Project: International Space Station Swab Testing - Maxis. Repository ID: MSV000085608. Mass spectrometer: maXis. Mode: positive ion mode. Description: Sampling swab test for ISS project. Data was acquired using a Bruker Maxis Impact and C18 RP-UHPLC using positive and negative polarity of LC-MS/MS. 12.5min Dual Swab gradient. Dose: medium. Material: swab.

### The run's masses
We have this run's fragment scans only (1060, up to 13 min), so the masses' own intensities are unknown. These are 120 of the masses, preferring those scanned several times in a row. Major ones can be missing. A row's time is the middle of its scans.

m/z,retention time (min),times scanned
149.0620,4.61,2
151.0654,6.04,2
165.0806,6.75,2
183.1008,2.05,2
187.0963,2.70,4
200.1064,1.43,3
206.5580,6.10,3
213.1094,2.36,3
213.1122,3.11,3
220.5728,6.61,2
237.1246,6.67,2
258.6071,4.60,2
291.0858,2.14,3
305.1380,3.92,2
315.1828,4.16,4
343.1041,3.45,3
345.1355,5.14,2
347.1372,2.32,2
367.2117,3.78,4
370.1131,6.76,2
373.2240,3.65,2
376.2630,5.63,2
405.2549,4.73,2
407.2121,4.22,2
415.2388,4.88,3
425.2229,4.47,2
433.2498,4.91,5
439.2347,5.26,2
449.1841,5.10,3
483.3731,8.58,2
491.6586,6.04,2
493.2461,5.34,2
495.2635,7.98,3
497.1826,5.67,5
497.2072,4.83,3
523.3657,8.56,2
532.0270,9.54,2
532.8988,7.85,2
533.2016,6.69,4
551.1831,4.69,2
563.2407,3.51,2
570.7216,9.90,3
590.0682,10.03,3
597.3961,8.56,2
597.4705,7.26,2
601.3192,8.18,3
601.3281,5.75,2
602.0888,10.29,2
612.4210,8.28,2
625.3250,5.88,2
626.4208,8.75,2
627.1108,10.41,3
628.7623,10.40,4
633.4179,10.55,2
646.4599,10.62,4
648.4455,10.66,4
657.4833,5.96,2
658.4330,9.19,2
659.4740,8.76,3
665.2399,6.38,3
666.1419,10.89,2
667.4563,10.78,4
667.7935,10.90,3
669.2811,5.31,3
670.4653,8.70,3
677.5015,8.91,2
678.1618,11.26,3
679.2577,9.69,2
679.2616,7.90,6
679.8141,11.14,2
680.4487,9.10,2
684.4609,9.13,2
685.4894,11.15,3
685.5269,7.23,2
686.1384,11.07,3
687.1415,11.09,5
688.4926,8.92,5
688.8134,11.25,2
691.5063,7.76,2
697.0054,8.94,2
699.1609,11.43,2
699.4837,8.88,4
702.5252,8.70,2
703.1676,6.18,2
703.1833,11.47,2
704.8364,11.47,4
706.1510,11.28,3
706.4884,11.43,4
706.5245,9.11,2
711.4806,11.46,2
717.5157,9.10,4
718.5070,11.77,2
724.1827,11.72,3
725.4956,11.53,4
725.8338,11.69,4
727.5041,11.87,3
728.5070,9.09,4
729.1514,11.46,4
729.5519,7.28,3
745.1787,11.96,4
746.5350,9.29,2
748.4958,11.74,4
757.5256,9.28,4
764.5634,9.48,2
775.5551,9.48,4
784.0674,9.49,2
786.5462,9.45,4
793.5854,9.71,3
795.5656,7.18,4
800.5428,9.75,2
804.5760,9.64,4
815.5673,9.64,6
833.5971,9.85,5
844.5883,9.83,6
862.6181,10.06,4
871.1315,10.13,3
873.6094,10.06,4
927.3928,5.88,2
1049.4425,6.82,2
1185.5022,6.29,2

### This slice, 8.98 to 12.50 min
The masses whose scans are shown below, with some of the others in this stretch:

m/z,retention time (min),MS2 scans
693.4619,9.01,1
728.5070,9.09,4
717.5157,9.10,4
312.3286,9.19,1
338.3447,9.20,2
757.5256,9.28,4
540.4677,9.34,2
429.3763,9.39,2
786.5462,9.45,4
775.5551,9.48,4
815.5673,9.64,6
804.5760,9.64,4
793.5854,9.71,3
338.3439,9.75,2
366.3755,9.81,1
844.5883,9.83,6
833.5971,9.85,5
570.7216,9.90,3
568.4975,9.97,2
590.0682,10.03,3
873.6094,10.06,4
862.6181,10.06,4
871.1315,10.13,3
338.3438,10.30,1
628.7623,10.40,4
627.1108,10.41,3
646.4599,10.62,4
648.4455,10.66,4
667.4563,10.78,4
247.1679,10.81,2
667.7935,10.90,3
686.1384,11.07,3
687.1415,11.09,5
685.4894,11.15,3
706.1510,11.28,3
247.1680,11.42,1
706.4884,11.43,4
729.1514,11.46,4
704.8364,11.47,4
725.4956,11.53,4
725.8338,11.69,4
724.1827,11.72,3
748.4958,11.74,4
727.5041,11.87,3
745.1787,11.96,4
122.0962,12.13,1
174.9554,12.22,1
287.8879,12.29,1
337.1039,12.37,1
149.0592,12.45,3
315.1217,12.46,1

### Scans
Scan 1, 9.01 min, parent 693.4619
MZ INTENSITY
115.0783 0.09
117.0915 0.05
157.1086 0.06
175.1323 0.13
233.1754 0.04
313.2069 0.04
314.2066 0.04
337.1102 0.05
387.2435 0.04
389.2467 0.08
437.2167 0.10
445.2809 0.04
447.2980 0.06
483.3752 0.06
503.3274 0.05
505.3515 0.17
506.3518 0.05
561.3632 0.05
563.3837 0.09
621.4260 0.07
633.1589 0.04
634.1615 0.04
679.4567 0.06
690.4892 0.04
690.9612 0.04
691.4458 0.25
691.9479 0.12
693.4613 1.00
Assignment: Best ion formula, uncertain: C37H66NaO10+. This ion alone may not settle the call.
Peak formulas, by exact mass: 117.0915 = C6H13O2+; 175.1323 = C9H19O3+; 233.1754 = C12H25O4+; 387.2435 = C20H35O7+; 437.2167 = C21H34NaO8+; 483.3752 = C28H51O6+; 503.3274 = C26H47O9+; 693.4613 = C37H66NaO10+ (precursor)

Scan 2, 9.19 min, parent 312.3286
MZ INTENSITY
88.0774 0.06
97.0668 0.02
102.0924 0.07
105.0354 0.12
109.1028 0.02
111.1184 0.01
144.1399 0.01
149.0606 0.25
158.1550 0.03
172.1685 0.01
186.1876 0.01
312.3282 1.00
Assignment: C20H42NO+; most likely C20H41NO as [M+H]+. No structure assigned.

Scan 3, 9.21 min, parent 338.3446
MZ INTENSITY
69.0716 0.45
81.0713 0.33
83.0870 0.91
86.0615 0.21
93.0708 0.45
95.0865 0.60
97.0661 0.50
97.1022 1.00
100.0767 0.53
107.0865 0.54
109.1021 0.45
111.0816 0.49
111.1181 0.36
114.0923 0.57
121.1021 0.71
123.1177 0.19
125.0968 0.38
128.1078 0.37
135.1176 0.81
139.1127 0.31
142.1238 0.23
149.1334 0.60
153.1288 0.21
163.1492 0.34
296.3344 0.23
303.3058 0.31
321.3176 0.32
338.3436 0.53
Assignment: C22H44NO+; most likely C22H43NO as [M+H]+. No structure assigned. Likely class: Fatty Acyls.
Peak formulas, by exact mass: 69.0716 = C5H9+; 81.0713 = C6H9+; 83.0870 = C6H11+; 86.0615 = C4H8NO+; 93.0708 = C7H9+; 95.0865 = C7H11+; 97.0661 = C6H9O+; 97.1022 = C7H13+; 100.0767 = C5H10NO+; 107.0865 = C8H11+; 109.1021 = C8H13+; 111.0816 = C7H11O+; 111.1181 = C8H15+; 114.0923 = C6H12NO+; 121.1021 = C9H13+; 123.1177 = C9H15+; 125.0968 = C8H13O+; 128.1078 = C7H14NO+; 135.1176 = C10H15+; 139.1127 = C9H15O+; 142.1238 = C8H16NO+; 149.1334 = C11H17+; 153.1288 = C10H17O+; 163.1492 = C12H19+; 296.3344 = C20H42N+ (loss of C2H2O); 303.3058 = C22H39+ (loss of H2O + NH3); 321.3176 = C22H41O+ (loss of NH3); 338.3436 = C22H44NO+ (precursor)

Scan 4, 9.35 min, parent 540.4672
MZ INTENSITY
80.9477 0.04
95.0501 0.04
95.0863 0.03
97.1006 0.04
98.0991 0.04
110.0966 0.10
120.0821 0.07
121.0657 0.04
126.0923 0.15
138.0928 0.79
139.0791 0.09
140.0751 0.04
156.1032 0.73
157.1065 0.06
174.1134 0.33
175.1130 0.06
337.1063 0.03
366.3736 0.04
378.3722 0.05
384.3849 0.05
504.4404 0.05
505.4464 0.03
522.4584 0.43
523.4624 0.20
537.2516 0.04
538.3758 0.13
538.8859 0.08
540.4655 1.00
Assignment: Likely the lipid Cer 32:2;O4 (C32H61NO5, [M+H]+).
Peak formulas, by exact mass: 95.0501 = C6H7O+; 95.0863 = C7H11+; 97.1006 = C7H13+; 110.0966 = C7H12N+; 120.0821 = C8H10N+; 121.0657 = C8H9O+; 126.0923 = C7H12NO+; 138.0928 = C8H12NO+; 156.1032 = C8H14NO2+; 174.1134 = C8H16NO3+; 175.1130 = C12H15O+; 366.3736 = C24H48NO+; 378.3722 = C25H48NO+; 384.3849 = C24H50NO2+; 504.4404 = C32H58NO3+ (loss of 2 H2O); 522.4584 = C32H60NO4+ (loss of H2O); 540.4655 = C32H62NO5+ (precursor)

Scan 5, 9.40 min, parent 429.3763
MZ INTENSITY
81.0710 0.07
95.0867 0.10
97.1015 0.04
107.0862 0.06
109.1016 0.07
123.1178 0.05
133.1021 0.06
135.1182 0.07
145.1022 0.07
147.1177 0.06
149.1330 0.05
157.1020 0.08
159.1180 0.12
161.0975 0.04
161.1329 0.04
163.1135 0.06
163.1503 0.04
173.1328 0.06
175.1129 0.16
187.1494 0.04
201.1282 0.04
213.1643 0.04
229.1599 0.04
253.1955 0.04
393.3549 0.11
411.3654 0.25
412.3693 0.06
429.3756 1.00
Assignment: [M+H]+ of C29H48O2; a weak lead is CCC(CCC(C)C1CCC2C3C(=O)C=C4CC(O)CCC4(C)C3CCC12C)C(C)C or something close to it.
Structure candidates for C29H48O2 [M+H]+, most likely first: CCC(CCC(C)C1CCC2C3C(=O)C=C4CC(O)CCC4(C)C3CCC12C)C(C)C, p=0.35; CCC(CCC(C)C1CCC2C3C(C=O)=C4CC(O)CCC4(C)C3CCC12C)C(C)C, p=0.07; Stigmastane-3,6-dione, CCC(CCC(C)C1CCC2C3CC(=O)C4CC(=O)CCC4(C)C3CCC12C)C(C)C, p=0.05; other, p=0.53
Peak formulas, by exact mass: 81.0710 = C6H9+; 95.0867 = C7H11+; 97.1015 = C7H13+; 107.0862 = C8H11+; 109.1016 = C8H13+; 123.1178 = C9H15+; 133.1021 = C10H13+; 135.1182 = C10H15+; 145.1022 = C11H13+; 147.1177 = C11H15+; 149.1330 = C11H17+; 157.1020 = C12H13+; 159.1180 = C12H15+; 161.0975 = C11H13O+; 161.1329 = C12H17+; 163.1135 = C11H15O+; 163.1503 = C12H19+; 173.1328 = C13H17+; 175.1129 = C12H15O+; 187.1494 = C14H19+; 201.1282 = C14H17O+; 213.1643 = C16H21+; 229.1599 = C16H21O+; 393.3549 = C29H45+ (loss of 2 H2O); 411.3654 = C29H47O+ (loss of H2O); 429.3756 = C29H49O2+ (precursor)

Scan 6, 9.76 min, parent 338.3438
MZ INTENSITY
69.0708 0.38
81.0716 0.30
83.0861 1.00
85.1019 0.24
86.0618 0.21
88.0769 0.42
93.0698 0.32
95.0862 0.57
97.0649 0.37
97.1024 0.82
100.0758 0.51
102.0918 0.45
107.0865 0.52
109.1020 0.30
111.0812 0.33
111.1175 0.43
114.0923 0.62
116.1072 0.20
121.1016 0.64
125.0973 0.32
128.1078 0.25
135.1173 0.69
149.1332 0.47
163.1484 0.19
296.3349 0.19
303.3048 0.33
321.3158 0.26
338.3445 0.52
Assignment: C22H44NO+; most likely C22H43NO as [M+H]+. No structure assigned.
Peak formulas, by exact mass: 69.0708 = C5H9+; 81.0716 = C6H9+; 83.0861 = C6H11+; 85.1019 = C6H13+; 86.0618 = C4H8NO+; 88.0769 = C4H10NO+; 93.0698 = C7H9+; 95.0862 = C7H11+; 97.0649 = C6H9O+; 97.1024 = C7H13+; 100.0758 = C5H10NO+; 102.0918 = C5H12NO+; 107.0865 = C8H11+; 109.1020 = C8H13+; 111.0812 = C7H11O+; 111.1175 = C8H15+; 114.0923 = C6H12NO+; 116.1072 = C6H14NO+; 121.1016 = C9H13+; 125.0973 = C8H13O+; 128.1078 = C7H14NO+; 135.1173 = C10H15+; 149.1332 = C11H17+; 163.1484 = C12H19+; 296.3349 = C20H42N+ (loss of C2H2O); 303.3048 = C22H39+ (loss of H2O + NH3); 321.3158 = C22H41O+ (loss of NH3); 338.3445 = C22H44NO+ (precursor)

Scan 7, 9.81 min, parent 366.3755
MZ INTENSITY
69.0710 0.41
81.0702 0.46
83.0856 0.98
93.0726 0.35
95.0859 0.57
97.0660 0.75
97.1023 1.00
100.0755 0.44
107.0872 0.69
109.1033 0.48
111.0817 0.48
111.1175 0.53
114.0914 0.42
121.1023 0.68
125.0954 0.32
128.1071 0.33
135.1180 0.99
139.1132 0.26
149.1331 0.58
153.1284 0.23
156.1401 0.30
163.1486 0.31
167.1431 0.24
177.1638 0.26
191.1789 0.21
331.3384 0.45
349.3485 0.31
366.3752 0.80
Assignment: Likely the lipid FA 24:1 amide (C24H47NO, [M+H]+).
Peak formulas, by exact mass: 69.0710 = C5H9+; 81.0702 = C6H9+; 83.0856 = C6H11+; 95.0859 = C7H11+; 97.0660 = C6H9O+; 97.1023 = C7H13+; 100.0755 = C5H10NO+; 107.0872 = C8H11+; 109.1033 = C8H13+; 111.0817 = C7H11O+; 111.1175 = C8H15+; 114.0914 = C6H12NO+; 121.1023 = C9H13+; 125.0954 = C8H13O+; 128.1071 = C7H14NO+; 135.1180 = C10H15+; 139.1132 = C9H15O+; 149.1331 = C11H17+; 153.1284 = C10H17O+; 156.1401 = C9H18NO+; 163.1486 = C12H19+; 167.1431 = C11H19O+; 177.1638 = C13H21+; 191.1789 = C14H23+; 331.3384 = C24H43+ (loss of H2O + NH3); 349.3485 = C24H45O+ (loss of NH3); 366.3752 = C24H48NO+ (precursor)

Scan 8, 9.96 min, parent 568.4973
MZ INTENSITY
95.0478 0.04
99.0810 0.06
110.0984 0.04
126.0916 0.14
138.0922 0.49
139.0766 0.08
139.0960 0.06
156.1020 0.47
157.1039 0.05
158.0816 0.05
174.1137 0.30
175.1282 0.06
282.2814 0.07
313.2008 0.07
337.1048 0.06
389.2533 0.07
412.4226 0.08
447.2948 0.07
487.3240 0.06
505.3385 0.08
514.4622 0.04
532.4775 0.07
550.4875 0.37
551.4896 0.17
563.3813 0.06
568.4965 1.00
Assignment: Best ion formula, uncertain: C34H66NO5+. This scan alone may not settle the call.
Peak formulas, by exact mass: 95.0478 = C6H7O+; 99.0810 = C6H11O+; 110.0984 = C7H12N+; 126.0916 = C7H12NO+; 138.0922 = C8H12NO+; 139.0766 = C8H11O2+; 156.1020 = C8H14NO2+; 158.0816 = C7H12NO3+; 174.1137 = C8H16NO3+; 282.2814 = C18H36NO+; 313.2008 = C17H29O5+; 514.4622 = C34H60NO2+ (loss of 3 H2O); 532.4775 = C34H62NO3+ (loss of 2 H2O); 550.4875 = C34H64NO4+ (loss of H2O); 568.4965 = C34H66NO5+ (precursor)

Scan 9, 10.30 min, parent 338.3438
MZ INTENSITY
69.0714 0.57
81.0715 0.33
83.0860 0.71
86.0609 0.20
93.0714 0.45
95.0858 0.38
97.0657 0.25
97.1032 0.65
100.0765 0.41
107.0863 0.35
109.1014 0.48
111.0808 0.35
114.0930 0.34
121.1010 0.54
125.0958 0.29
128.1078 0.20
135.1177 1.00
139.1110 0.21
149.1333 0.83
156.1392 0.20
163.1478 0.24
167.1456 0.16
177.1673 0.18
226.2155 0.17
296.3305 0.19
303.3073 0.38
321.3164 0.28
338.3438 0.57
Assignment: Tentatively the lipid FA 22:1 amide (C22H43NO, [M+H]+).
Peak formulas, by exact mass: 69.0714 = C5H9+; 81.0715 = C6H9+; 83.0860 = C6H11+; 86.0609 = C4H8NO+; 93.0714 = C7H9+; 95.0858 = C7H11+; 97.0657 = C6H9O+; 97.1032 = C7H13+; 100.0765 = C5H10NO+; 107.0863 = C8H11+; 109.1014 = C8H13+; 111.0808 = C7H11O+; 114.0930 = C6H12NO+; 121.1010 = C9H13+; 125.0958 = C8H13O+; 128.1078 = C7H14NO+; 135.1177 = C10H15+; 139.1110 = C9H15O+; 149.1333 = C11H17+; 156.1392 = C9H18NO+; 163.1478 = C12H19+; 167.1456 = C11H19O+; 226.2155 = C14H28NO+; 296.3305 = C20H42N+ (loss of C2H2O); 303.3073 = C22H39+ (loss of H2O + NH3); 321.3164 = C22H41O+ (loss of NH3); 338.3438 = C22H44NO+ (precursor)

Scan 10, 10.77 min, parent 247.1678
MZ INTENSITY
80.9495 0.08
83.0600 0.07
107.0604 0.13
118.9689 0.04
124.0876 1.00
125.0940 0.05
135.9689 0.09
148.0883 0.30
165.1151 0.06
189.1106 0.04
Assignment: Best ion formula, uncertain: C12H19N6+.
Peak formulas, by exact mass: 83.0600 = C4H7N2+; 107.0604 = C6H7N2+; 124.0876 = C6H10N3+; 148.0883 = C8H10N3+ (loss of C4H9N3); 165.1151 = C8H13N4+ (loss of C4H6N2)

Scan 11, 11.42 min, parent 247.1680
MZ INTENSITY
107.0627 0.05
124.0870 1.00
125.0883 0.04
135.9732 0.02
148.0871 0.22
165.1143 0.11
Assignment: Best ion formula, uncertain: C12H19N6+.
Peak formulas, by exact mass: 107.0627 = C6H7N2+; 124.0870 = C6H10N3+; 148.0871 = C8H10N3+ (loss of C4H9N3); 165.1143 = C8H13N4+ (loss of C4H6N2)

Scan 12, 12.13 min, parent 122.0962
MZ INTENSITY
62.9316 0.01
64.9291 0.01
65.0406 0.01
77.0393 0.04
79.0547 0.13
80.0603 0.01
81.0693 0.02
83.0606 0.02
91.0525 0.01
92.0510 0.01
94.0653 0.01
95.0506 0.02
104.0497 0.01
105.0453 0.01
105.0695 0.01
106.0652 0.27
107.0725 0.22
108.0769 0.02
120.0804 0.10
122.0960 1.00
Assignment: C8H12N+; most likely C8H11N as [M+H]+. No structure assigned.
Structure candidates for C8H11N [M+H]+, most likely first: 2,4,6-Trimethylpyridine, Cc1cc(C)nc(C)c1, p=0.21; 3,5-Xylidine, Cc1cc(C)cc(N)c1, p=0.04; 2,3-Xylidine, Cc1cccc(N)c1C, p=0.03; 2,4-Dimethylaniline, Cc1ccc(N)c(C)c1, p=0.03; other, p=0.69
Peak formulas, by exact mass: 77.0393 = C6H5+ (loss of C2H7N); 79.0547 = C6H7+ (loss of C2H5N); 81.0693 = C6H9+ (loss of C2H3N); 106.0652 = C7H8N+ (loss of CH4); 122.0960 = C8H12N+ (precursor)

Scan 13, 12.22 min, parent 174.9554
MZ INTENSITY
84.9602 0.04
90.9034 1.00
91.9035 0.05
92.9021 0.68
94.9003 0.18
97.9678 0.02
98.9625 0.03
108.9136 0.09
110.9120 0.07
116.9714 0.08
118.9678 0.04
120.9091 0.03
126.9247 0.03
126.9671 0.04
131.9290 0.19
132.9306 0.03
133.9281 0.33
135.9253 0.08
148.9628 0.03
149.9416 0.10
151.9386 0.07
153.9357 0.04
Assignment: Likely inorganic or metal-containing ion.

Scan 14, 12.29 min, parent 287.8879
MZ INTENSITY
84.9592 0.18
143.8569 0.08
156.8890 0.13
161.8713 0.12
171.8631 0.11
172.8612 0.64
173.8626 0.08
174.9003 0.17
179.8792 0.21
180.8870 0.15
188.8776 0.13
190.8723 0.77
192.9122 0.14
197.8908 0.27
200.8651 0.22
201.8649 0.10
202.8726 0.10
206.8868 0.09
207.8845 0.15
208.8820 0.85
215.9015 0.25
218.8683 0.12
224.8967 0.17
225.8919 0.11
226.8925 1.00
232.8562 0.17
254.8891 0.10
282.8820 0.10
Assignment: Likely inorganic or metal-containing ion.

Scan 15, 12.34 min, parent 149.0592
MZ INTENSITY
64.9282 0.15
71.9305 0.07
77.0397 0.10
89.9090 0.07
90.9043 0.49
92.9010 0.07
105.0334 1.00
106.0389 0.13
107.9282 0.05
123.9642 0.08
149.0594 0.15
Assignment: Tentatively Cinnamic acid, O=C(O)C=Cc1ccccc1 (C9H8O2, [M+H]+).
Structure candidates for C9H8O2 [M+H]+, most likely first: Cinnamic acid, O=C(O)C=Cc1ccccc1, p=0.56; Vinyl benzoate, C=COC(=O)c1ccccc1, p=0.10; other, p=0.34
Peak formulas, by exact mass: 77.0397 = C6H5+ (loss of C3H4O2); 105.0334 = C7H5O+ (loss of C2H4O); 149.0594 = C9H9O2+ (precursor)

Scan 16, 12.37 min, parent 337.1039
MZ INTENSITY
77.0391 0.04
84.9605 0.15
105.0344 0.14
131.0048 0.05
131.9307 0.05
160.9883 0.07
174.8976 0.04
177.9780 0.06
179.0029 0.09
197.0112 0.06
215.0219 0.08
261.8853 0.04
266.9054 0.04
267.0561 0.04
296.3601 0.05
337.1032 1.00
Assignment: Best ion formula, uncertain: C18H18NaO5+. This ion alone may not settle the call.

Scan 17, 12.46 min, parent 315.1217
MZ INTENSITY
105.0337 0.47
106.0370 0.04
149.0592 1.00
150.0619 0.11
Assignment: [M+H]+ of C18H18O5, probably Diethylene glycol dibenzoate, O=C(OCCOCCOC(=O)c1ccccc1)c1ccccc1. This scan alone may not settle the call.
Structure candidates for C18H18O5 [M+H]+, most likely first: Diethylene glycol dibenzoate, O=C(OCCOCCOC(=O)c1ccccc1)c1ccccc1, p=0.75; other, p=0.25
Peak formulas, by exact mass: 105.0337 = C7H5O+ benzoyl; 149.0592 = C9H9O2+ (*CCOC(=O)c1ccccc1)

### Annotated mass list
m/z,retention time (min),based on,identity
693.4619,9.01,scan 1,tentatively C37H66NaO10+
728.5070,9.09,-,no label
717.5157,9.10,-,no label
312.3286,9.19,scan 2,probably C20H41NO [M+H]+
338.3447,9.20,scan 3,probably C22H43NO [M+H]+
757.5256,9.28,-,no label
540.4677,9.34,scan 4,"likely Cer 32:2;O4, C32H61NO5 [M+H]+"
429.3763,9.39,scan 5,"tentatively CCC(CCC(C)C1CCC2C3C(=O)C=C4CC(O)CCC4(C)C3CCC12C)C(C)C or an isomer, C29H48O2 [M+H]+"
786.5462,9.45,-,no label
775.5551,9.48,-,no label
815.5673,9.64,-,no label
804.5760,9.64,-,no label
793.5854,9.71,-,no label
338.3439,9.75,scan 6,probably C22H43NO [M+H]+
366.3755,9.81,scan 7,"likely FA 24:1 amide, C24H47NO [M+H]+, usually a lab contaminant"
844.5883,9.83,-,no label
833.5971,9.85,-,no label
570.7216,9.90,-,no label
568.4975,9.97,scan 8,tentatively C34H66NO5+
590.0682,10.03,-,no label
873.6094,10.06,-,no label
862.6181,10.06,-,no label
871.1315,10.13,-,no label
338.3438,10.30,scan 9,"tentatively FA 22:1 amide, C22H43NO [M+H]+, usually a lab contaminant"
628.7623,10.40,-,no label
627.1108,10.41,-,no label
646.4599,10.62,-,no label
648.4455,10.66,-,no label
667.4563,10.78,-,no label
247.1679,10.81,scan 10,tentatively C12H19N6+
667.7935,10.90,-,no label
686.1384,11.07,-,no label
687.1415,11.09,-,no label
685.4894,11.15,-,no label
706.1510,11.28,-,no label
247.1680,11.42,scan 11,tentatively C12H19N6+
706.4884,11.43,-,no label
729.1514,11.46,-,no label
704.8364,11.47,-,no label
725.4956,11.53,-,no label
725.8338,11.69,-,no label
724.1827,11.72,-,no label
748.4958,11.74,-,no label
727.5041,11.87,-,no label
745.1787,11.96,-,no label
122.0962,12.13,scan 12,probably C8H11N [M+H]+
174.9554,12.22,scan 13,probably an inorganic or metal-containing ion
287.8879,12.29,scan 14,probably an inorganic or metal-containing ion
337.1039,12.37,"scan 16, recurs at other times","tentatively C18H18NaO5+ (perhaps background, or a peak's tail)"
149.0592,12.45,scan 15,"tentatively Cinnamic acid, C9H8O2 [M+H]+"
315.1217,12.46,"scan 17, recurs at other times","likely Diethylene glycol dibenzoate, C18H18O5 [M+H]+, usually a lab contaminant (perhaps background, or a peak's tail)"